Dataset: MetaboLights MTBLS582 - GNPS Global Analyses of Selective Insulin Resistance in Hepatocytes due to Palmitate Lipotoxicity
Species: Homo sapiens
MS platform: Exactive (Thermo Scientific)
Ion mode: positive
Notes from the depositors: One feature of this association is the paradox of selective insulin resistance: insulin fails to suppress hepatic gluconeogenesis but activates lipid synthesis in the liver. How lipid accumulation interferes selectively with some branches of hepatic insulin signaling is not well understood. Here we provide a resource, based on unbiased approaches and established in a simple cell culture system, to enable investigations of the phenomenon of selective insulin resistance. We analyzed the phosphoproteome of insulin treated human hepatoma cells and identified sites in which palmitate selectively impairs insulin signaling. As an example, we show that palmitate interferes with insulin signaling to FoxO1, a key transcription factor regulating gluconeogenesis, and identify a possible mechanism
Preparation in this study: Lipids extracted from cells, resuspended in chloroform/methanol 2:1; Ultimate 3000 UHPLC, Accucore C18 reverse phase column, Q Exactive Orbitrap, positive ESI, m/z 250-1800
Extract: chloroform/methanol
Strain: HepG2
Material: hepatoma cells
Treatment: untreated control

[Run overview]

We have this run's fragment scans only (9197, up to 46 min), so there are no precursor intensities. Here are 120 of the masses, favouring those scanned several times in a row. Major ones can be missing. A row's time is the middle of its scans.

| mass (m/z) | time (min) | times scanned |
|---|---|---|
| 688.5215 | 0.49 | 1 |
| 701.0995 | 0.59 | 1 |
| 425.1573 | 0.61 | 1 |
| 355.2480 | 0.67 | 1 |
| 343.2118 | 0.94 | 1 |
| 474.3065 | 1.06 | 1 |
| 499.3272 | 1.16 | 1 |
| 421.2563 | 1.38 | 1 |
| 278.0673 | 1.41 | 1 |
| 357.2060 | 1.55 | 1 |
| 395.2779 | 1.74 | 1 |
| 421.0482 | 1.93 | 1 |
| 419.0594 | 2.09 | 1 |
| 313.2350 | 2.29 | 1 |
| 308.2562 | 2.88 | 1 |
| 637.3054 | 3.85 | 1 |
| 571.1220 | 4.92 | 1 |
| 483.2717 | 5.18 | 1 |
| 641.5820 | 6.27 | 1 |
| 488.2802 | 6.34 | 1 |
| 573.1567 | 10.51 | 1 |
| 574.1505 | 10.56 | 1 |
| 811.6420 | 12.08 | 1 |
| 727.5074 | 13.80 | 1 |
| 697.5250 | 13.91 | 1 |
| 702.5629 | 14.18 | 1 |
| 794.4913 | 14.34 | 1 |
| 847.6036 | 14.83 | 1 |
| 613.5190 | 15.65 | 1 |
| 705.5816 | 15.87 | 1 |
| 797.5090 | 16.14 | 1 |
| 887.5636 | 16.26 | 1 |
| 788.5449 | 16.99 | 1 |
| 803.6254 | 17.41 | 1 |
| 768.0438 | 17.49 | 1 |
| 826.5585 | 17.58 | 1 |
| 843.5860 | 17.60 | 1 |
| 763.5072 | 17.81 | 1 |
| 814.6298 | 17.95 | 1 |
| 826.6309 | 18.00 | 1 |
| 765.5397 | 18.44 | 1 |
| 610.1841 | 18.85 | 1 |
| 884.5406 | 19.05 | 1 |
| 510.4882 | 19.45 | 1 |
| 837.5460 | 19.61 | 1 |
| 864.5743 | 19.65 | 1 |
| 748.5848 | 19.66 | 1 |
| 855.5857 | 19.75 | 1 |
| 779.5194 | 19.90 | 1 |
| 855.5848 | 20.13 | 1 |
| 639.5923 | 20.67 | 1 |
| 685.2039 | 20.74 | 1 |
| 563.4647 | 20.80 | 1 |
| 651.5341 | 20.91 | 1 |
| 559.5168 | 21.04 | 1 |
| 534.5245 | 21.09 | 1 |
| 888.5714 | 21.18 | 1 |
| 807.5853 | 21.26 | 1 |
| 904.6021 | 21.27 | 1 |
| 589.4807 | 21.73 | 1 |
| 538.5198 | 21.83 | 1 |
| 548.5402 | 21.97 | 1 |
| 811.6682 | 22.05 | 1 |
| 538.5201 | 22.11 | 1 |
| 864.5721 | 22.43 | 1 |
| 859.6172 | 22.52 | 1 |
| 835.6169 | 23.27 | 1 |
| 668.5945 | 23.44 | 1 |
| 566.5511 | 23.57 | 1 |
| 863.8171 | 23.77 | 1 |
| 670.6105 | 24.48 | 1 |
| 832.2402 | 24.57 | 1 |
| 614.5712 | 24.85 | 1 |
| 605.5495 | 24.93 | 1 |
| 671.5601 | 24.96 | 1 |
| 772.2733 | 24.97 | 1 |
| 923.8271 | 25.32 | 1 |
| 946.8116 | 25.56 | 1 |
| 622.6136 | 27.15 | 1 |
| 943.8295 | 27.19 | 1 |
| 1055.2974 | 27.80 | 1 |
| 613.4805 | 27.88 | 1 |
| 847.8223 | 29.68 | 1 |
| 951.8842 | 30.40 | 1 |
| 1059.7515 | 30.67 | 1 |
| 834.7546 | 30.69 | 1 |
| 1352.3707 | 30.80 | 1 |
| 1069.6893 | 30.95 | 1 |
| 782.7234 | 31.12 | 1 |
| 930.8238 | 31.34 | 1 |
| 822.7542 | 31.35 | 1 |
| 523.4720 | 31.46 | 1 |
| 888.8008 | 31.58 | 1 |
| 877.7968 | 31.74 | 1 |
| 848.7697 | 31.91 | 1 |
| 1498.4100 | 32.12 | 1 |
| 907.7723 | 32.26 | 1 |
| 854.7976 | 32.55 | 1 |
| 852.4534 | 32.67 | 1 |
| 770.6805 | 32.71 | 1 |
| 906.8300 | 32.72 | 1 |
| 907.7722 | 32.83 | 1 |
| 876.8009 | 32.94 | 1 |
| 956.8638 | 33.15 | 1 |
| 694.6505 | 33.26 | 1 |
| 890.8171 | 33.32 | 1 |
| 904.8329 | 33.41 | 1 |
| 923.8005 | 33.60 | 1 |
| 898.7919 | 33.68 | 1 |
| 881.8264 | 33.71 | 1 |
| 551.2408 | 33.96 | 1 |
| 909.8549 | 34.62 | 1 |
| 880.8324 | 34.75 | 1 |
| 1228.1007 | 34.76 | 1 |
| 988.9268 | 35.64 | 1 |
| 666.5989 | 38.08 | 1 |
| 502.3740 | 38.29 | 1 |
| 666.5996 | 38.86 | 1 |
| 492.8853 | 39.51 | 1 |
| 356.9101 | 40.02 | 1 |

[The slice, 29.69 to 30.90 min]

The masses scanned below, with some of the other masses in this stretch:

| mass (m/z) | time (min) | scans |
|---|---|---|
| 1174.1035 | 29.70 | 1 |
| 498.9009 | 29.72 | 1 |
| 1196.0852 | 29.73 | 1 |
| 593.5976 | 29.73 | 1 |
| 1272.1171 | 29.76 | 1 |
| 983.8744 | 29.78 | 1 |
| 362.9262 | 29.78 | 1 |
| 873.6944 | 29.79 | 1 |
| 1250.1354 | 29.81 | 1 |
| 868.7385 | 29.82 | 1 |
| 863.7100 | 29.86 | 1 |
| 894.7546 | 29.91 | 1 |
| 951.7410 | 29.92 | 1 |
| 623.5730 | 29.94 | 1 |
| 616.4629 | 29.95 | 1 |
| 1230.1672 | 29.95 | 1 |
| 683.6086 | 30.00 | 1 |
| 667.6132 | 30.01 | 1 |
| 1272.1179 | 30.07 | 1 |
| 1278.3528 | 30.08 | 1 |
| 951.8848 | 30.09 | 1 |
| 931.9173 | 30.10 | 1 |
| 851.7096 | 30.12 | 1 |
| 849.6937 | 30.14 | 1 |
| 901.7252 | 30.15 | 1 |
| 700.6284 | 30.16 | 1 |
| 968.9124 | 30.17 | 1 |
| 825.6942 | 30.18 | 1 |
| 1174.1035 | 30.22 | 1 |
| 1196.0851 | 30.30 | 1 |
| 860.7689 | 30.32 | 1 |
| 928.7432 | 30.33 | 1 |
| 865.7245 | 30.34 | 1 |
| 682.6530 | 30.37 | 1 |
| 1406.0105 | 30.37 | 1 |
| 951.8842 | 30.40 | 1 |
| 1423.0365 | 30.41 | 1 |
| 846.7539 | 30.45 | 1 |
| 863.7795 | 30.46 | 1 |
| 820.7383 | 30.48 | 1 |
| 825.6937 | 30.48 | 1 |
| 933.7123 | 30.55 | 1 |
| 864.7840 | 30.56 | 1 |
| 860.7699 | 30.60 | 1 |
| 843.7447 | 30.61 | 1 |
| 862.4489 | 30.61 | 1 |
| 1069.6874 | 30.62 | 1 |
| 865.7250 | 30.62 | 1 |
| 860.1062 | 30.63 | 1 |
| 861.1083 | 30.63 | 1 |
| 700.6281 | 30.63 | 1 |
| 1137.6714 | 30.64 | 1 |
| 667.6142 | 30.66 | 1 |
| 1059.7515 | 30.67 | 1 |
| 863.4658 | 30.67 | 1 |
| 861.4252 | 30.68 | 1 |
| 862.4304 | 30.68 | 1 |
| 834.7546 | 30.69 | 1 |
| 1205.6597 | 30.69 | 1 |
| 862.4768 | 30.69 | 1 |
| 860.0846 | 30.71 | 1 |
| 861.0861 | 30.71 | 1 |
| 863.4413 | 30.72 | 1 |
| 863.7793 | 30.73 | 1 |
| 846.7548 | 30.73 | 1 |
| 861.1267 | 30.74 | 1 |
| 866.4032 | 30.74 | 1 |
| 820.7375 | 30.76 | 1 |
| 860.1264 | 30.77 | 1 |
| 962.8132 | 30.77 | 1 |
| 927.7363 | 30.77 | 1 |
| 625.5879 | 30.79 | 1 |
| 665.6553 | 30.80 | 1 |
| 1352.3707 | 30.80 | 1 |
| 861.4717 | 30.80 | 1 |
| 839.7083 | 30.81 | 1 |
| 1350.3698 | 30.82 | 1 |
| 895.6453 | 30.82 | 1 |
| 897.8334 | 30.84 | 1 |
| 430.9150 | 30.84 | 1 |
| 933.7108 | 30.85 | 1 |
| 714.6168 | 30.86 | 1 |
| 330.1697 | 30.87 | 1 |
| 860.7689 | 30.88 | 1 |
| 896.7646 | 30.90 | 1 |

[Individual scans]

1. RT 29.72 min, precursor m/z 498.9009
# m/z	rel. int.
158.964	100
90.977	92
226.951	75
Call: Reads as salt cluster ion. Confidence 0.96.

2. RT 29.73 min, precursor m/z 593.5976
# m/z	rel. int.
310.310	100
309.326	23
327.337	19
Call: Composition C38H77N2O2+; not identified further.

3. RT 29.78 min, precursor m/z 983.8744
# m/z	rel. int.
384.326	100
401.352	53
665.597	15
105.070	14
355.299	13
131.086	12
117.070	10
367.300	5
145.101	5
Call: Low-mass fragments fit 131.086 C10H11+, 117.070 C9H9+, 105.070 C8H9+. No confident formula. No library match.

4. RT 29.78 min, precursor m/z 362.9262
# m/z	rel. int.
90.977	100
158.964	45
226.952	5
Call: Reads as salt cluster ion. Confidence 0.94.

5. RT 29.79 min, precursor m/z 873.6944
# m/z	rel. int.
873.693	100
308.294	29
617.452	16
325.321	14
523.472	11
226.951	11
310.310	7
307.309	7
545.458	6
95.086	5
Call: Composition C55H94NaO6+; not identified further. Another ion of the same compound would help confirm this.

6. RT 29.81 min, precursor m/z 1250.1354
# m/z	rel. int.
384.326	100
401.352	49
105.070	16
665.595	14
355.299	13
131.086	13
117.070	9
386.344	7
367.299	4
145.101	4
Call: Low-mass fragments fit 131.086 C10H11+, 117.070 C9H9+, 105.070 C8H9+. No confident formula. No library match.

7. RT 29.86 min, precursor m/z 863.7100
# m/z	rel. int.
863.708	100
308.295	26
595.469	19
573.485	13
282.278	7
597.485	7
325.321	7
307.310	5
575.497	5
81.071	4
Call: Composition C54H96NaO6+; not identified further. Another ion of the same compound would help confirm this.

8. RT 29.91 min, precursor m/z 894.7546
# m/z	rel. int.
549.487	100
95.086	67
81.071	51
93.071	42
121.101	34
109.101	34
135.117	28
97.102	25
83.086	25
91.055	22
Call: Composition C57H100NO6+; not identified further. Confidence 1.00. Class: Glycerolipids.
Assigned peaks:
m/z 81.071 C6H9+
m/z 83.086 C6H11+
m/z 91.055 C7H7+
m/z 93.071 C7H9+
m/z 95.086 C7H11+
m/z 97.102 C7H13+
m/z 109.101 C8H13+
m/z 121.101 C9H13+
m/z 135.117 C10H15+

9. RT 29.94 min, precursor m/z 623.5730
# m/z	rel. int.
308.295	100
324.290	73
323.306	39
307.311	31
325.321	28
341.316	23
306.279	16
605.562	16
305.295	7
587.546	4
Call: Ion C38H75N2O4+, likely [M+H]+ of C38H74N2O4; structure open.

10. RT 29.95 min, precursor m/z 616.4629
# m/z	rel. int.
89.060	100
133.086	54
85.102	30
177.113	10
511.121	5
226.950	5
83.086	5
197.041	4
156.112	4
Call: Tentatively CCCCCCCCCCOCCOCCOCCOCCOCCOCCOCCOCCOCCOCCO or a related isomer (C30H62O11, [M+NH4]+). Confidence 0.52. Class: Organooxygen compounds.
Chance of each structure for C30H62O11 [M+NH4]+:
0.36 CCCCCCCCCCOCCOCCOCCOCCOCCOCCOCCOCCOCCOCCO
0.64 something else
Assigned peaks:
m/z 83.086 C6H11+
m/z 85.102 C6H13+
m/z 89.060 C4H9O2+
m/z 133.086 C6H13O3+
m/z 177.113 C8H17O4+

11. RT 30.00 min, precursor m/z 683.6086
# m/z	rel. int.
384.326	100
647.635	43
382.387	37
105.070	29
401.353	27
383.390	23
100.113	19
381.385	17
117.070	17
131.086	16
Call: Precursor loses HCl to 647.635. Low-mass fragments fit 131.086 C10H11+, 117.070 C9H9+, 105.070 C8H9+, 100.113 C6H14N+. No confident formula. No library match.

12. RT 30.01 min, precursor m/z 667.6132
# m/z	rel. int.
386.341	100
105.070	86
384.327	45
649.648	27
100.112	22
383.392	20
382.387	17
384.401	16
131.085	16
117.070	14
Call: Best ion formula, uncertain: C44H79N2O2+. Another ion of the same compound would help confirm this. Confidence 0.61.
Assigned peaks:
m/z 100.112 C6H14N+
m/z 105.070 C8H9+
m/z 117.070 C9H9+
m/z 131.085 C10H11+
m/z 384.327 C26H42NO+

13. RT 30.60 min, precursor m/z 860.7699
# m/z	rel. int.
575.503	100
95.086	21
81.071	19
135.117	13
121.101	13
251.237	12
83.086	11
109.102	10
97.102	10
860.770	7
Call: Lipid: TG 51:3 (C54H98O6, [M+NH4]+).
Assigned peaks:
m/z 81.071 C6H9+
m/z 83.086 C6H11+
m/z 95.086 C7H11+
m/z 97.102 C7H13+
m/z 109.102 C8H13+
m/z 121.101 C9H13+
m/z 135.117 C10H15+
m/z 860.770 C54H102NO6+ precursor

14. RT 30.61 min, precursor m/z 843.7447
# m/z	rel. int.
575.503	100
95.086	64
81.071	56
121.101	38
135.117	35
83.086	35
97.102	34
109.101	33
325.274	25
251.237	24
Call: Elutes with scan 13, and the two masses fit one molecule, C54H98O6, as [M+NH4]+ there and [M+H]+ here. So this ion is probably C54H99O6+.
Assigned peaks:
m/z 81.071 C6H9+
m/z 83.086 C6H11+
m/z 95.086 C7H11+
m/z 97.102 C7H13+
m/z 109.101 C8H13+
m/z 121.101 C9H13+
m/z 135.117 C10H15+
m/z 251.237 C17H31O+

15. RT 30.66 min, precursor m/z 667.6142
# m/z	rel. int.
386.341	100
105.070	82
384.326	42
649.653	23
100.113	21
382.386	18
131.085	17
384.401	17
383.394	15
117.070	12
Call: Low-mass fragments fit 117.070 C9H9+, 105.070 C8H9+, 100.113 C6H14N+. No confident formula. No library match.

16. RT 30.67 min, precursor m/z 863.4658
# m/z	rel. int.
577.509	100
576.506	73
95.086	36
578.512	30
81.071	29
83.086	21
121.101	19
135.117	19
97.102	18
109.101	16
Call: Low-mass fragments fit 121.101 C9H13+, 109.101 C8H13+, 97.102 C7H13+, 95.086 C7H11+, 83.086 C6H11+, 81.071 C6H9+. No confident formula. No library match.

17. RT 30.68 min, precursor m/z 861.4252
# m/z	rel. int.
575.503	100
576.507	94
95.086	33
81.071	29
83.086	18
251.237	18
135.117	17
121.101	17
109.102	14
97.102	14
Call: Low-mass fragments fit 135.117 C10H15+, 121.101 C9H13+, 109.102 C8H13+, 97.102 C7H13+, 95.086 C7H11+, 83.086 C6H11+, 81.071 C6H9+. No confident formula. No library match.

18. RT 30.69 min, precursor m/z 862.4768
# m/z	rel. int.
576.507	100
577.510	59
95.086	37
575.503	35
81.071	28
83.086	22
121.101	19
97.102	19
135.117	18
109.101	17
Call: Low-mass fragments fit 135.117 C10H15+, 121.101 C9H13+, 109.101 C8H13+, 97.102 C7H13+, 95.086 C7H11+, 83.086 C6H11+, 81.071 C6H9+. No confident formula. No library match.

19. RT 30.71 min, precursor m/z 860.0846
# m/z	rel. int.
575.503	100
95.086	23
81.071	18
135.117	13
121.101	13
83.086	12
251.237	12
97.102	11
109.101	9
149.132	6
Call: Low-mass fragments fit 121.101 C9H13+, 109.101 C8H13+, 97.102 C7H13+, 95.086 C7H11+, 83.086 C6H11+, 81.071 C6H9+. No confident formula. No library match.

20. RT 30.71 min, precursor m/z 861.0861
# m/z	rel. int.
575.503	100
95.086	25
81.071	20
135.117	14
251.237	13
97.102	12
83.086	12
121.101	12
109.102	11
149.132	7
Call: Low-mass fragments fit 121.101 C9H13+, 109.102 C8H13+, 97.102 C7H13+, 95.086 C7H11+, 83.086 C6H11+, 81.071 C6H9+. No confident formula. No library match.

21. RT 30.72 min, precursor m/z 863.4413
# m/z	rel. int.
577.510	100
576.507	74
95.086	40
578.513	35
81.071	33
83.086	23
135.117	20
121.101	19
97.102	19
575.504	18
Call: Low-mass fragments fit 135.117 C10H15+, 121.101 C9H13+, 97.102 C7H13+, 95.086 C7H11+, 83.086 C6H11+, 81.071 C6H9+. No confident formula. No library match.

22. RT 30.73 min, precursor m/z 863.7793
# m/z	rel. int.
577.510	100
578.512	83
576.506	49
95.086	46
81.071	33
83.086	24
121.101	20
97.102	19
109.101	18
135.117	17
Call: Best ion formula, uncertain: C53H103N2O6+. Another ion of the same compound would help confirm this. Confidence 0.80.
Assigned peaks:
m/z 81.071 C6H9+
m/z 83.086 C6H11+
m/z 95.086 C7H11+
m/z 97.102 C7H13+
m/z 109.101 C8H13+
m/z 121.101 C9H13+
m/z 135.117 C10H15+
m/z 577.510 C36H67NO4+•

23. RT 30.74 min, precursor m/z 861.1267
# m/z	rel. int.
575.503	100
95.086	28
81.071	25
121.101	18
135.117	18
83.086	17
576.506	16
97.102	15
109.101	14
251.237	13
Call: Low-mass fragments fit 135.117 C10H15+, 121.101 C9H13+, 109.101 C8H13+, 97.102 C7H13+, 95.086 C7H11+, 83.086 C6H11+, 81.071 C6H9+. No confident formula. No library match.

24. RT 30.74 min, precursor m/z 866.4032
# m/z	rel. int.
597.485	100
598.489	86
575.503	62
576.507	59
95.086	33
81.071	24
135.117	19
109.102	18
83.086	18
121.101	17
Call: Low-mass fragments fit 121.101 C9H13+, 109.102 C8H13+, 95.086 C7H11+, 83.086 C6H11+, 81.071 C6H9+. No confident formula. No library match.

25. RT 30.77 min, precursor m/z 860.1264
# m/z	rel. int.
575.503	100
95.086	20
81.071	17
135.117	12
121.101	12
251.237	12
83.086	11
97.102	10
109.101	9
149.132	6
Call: Low-mass fragments fit 135.117 C10H15+, 121.101 C9H13+, 109.101 C8H13+, 97.102 C7H13+, 95.086 C7H11+, 83.086 C6H11+, 81.071 C6H9+. No confident formula. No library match.

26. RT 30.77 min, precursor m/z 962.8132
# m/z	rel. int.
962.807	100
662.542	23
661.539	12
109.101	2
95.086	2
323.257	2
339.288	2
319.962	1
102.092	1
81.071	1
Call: Low-mass fragments fit 109.101 C8H13+, 102.092 C5H12NO+, 95.086 C7H11+, 81.071 C6H9+. No confident formula. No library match.

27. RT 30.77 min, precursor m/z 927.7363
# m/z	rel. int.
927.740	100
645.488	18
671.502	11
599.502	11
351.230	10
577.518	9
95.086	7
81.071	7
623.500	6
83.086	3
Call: Best ion formula, uncertain: C59H100NaO6+.
Assigned peaks:
m/z 81.071 C6H9+
m/z 83.086 C6H11+
m/z 95.086 C7H11+
m/z 351.230 C22H32NaO2+
m/z 577.518 C35H70NaO4+
m/z 599.502 C37H68NaO4+
m/z 671.502 C43H68NaO4+
m/z 927.740 C59H100NaO6+ precursor

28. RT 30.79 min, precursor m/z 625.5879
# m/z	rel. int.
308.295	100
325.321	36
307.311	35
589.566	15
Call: Composition C38H77N2O4+; not identified further.

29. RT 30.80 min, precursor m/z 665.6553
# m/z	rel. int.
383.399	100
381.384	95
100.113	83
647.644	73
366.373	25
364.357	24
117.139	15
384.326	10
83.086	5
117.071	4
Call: Ion C42H85N2O3+, likely [M+H]+ of C42H84N2O3; structure open.

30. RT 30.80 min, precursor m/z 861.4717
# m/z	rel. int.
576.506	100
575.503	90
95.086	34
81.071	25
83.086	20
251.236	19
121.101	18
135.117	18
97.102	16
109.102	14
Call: Low-mass fragments fit 135.117 C10H15+, 121.101 C9H13+, 109.102 C8H13+, 97.102 C7H13+, 95.086 C7H11+, 83.086 C6H11+, 81.071 C6H9+. No confident formula. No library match.

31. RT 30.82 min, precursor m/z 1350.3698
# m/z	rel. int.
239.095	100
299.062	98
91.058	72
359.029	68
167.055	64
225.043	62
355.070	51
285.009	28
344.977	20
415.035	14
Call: Reads as siloxane background ion. Confidence 0.95.

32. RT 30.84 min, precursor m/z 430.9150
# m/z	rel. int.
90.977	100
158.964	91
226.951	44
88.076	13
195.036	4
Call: Reads as salt cluster ion. Confidence 0.84.

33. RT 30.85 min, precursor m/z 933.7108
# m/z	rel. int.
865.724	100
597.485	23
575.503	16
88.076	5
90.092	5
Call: Best ion formula, uncertain: C48H101O16+. Another ion of the same compound would help confirm this.

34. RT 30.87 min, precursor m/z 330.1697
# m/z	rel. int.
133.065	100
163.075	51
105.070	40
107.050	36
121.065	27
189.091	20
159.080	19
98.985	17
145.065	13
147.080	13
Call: Tentatively c1cc(OCC2CO2)ccc1Cc1ccc(OCC2CO2)cc1 or a related isomer (C19H20O4, [M+NH4]+). Confidence 0.57.
Chance of each structure for C19H20O4 [M+NH4]+:
0.18 c1cc(OCC2CO2)ccc1Cc1ccc(OCC2CO2)cc1
0.12 c1ccc(OCC2CO2)c(Cc2ccccc2OCC2CO2)c1
0.07 c1ccc(OCC2CO2)c(Cc2ccc(OCC3CO3)cc2)c1
0.63 something else
Assigned peaks:
m/z 105.070 C8H9+
m/z 107.050 C7H7O+
m/z 121.065 C8H9O+
m/z 133.065 C9H9O+
m/z 145.065 C10H9O+
m/z 147.080 C10H11O+
m/z 159.080 C11H11O+
m/z 163.075 C10H11O2+
m/z 189.091 C12H13O2+

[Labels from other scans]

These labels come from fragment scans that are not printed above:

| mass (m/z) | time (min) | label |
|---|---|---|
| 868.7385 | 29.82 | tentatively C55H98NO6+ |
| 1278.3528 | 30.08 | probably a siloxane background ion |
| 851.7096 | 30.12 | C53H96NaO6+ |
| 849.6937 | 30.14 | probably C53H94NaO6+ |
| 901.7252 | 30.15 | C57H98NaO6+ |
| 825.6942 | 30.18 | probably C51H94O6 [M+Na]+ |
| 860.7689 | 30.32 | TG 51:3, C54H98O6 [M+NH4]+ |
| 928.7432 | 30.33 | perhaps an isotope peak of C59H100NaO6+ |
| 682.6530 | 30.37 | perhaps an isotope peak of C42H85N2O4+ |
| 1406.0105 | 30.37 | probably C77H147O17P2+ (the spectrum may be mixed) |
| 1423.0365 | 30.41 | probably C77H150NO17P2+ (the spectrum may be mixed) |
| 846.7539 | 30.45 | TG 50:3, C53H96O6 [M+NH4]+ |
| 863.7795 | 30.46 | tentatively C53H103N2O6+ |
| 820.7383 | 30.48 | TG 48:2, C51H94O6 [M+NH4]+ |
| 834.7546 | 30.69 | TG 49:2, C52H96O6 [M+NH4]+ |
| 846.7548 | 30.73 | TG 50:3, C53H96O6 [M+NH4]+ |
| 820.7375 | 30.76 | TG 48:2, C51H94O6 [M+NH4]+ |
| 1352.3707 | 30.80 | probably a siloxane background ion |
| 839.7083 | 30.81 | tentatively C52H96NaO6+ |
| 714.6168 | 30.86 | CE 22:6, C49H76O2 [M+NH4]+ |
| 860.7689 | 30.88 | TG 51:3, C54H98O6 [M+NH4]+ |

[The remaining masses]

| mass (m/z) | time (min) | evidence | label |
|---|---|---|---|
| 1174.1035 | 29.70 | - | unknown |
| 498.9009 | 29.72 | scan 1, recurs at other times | probably a salt cluster ion (perhaps background, or a peak's tail) |
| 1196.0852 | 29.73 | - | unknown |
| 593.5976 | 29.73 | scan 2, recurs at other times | probably C38H77N2O2+ (perhaps background, or a peak's tail) |
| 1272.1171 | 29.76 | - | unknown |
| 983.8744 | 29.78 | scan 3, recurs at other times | unknown (perhaps background, or a peak's tail) |
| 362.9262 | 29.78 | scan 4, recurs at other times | probably a salt cluster ion (perhaps background, or a peak's tail) |
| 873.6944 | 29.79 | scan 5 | probably C55H94NaO6+ |
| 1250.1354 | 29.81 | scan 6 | unknown |
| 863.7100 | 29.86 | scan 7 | probably C54H96NaO6+ |
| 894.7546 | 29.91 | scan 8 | C57H100NO6+ |
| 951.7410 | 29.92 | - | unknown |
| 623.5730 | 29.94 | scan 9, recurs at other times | probably C38H74N2O4 [M+H]+ (perhaps background, or a peak's tail) |
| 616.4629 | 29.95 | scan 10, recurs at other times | tentatively CCCCCCCCCCOCCOCCOCCOCCOCCOCCOCCOCCOCCOCCO or an isomer, C30H62O11 [M+NH4]+, usually a lab contaminant (perhaps background, or a peak's tail) |
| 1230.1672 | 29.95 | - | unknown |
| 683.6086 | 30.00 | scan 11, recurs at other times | unknown (perhaps background, or a peak's tail) |
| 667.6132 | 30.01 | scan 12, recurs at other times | tentatively C44H79N2O2+ (perhaps background, or a peak's tail) |
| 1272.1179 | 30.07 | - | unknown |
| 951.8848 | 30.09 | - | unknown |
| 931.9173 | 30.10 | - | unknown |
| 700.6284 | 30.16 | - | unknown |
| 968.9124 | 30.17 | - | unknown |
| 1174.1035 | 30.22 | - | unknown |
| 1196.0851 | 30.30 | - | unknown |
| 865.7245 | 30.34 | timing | probably [M+Na]+ of the molecule that gives 860.7689 (TG 51:3) |
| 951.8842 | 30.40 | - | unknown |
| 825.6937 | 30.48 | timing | probably [M+Na]+ of the molecule that gives 820.7383 (TG 48:2) |
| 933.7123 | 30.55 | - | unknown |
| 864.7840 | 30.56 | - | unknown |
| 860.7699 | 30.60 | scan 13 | TG 51:3, C54H98O6 [M+NH4]+ |
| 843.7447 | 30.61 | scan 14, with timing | probably [M+H]+ of the molecule that gives 860.7699 (TG 51:3) |
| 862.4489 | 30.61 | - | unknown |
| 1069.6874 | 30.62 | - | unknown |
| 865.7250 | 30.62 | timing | probably [M+Na]+ of the molecule that gives 860.7699 (TG 51:3) |
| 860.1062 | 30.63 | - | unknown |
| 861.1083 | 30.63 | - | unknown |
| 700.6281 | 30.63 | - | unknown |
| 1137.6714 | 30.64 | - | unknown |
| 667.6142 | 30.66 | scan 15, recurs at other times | unknown (perhaps background, or a peak's tail) |
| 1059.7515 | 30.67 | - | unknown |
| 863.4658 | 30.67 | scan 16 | unknown |
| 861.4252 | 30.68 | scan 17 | unknown |
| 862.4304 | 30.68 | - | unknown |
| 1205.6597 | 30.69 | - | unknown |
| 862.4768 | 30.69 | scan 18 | unknown |
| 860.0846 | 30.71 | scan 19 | unknown |
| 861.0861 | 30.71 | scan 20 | unknown |
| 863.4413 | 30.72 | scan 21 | unknown |
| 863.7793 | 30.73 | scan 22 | tentatively C53H103N2O6+ |
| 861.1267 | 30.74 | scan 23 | unknown |
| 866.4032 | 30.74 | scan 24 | unknown |
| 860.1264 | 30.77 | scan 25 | unknown |
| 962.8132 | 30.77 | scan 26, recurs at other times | unknown (perhaps background, or a peak's tail) |
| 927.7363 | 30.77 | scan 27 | tentatively C59H100NaO6+ |
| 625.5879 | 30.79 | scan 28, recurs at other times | probably C38H77N2O4+ (perhaps background, or a peak's tail) |
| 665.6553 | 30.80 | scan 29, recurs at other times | probably C42H84N2O3 [M+H]+ (perhaps background, or a peak's tail) |
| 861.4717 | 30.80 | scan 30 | unknown |
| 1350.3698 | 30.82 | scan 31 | probably a siloxane background ion |
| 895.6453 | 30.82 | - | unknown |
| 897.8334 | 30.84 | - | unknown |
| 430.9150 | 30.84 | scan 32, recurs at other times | probably a salt cluster ion (perhaps background, or a peak's tail) |
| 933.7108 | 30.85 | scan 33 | tentatively C48H101O16+ |
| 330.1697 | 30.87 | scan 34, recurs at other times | tentatively c1cc(OCC2CO2)ccc1Cc1ccc(OCC2CO2)cc1 or an isomer, C19H20O4 [M+NH4]+, usually a lab contaminant (perhaps background, or a peak's tail) |
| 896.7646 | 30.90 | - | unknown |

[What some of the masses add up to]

- At 30.32 min, 2 masses probably come from one molecule, TG 51:3 (C54H98O6): 860.7689 [M+NH4]+ and 865.7245 [M+Na]+.
- At 30.48 min, 2 masses probably come from one molecule, TG 48:2 (C51H94O6): 820.7383 [M+NH4]+ and 825.6937 [M+Na]+.
- At 30.60 min, 3 masses probably come from one molecule, TG 51:3 (C54H98O6): 860.7699 [M+NH4]+, 843.7447 [M+H]+ and 865.7250 [M+Na]+.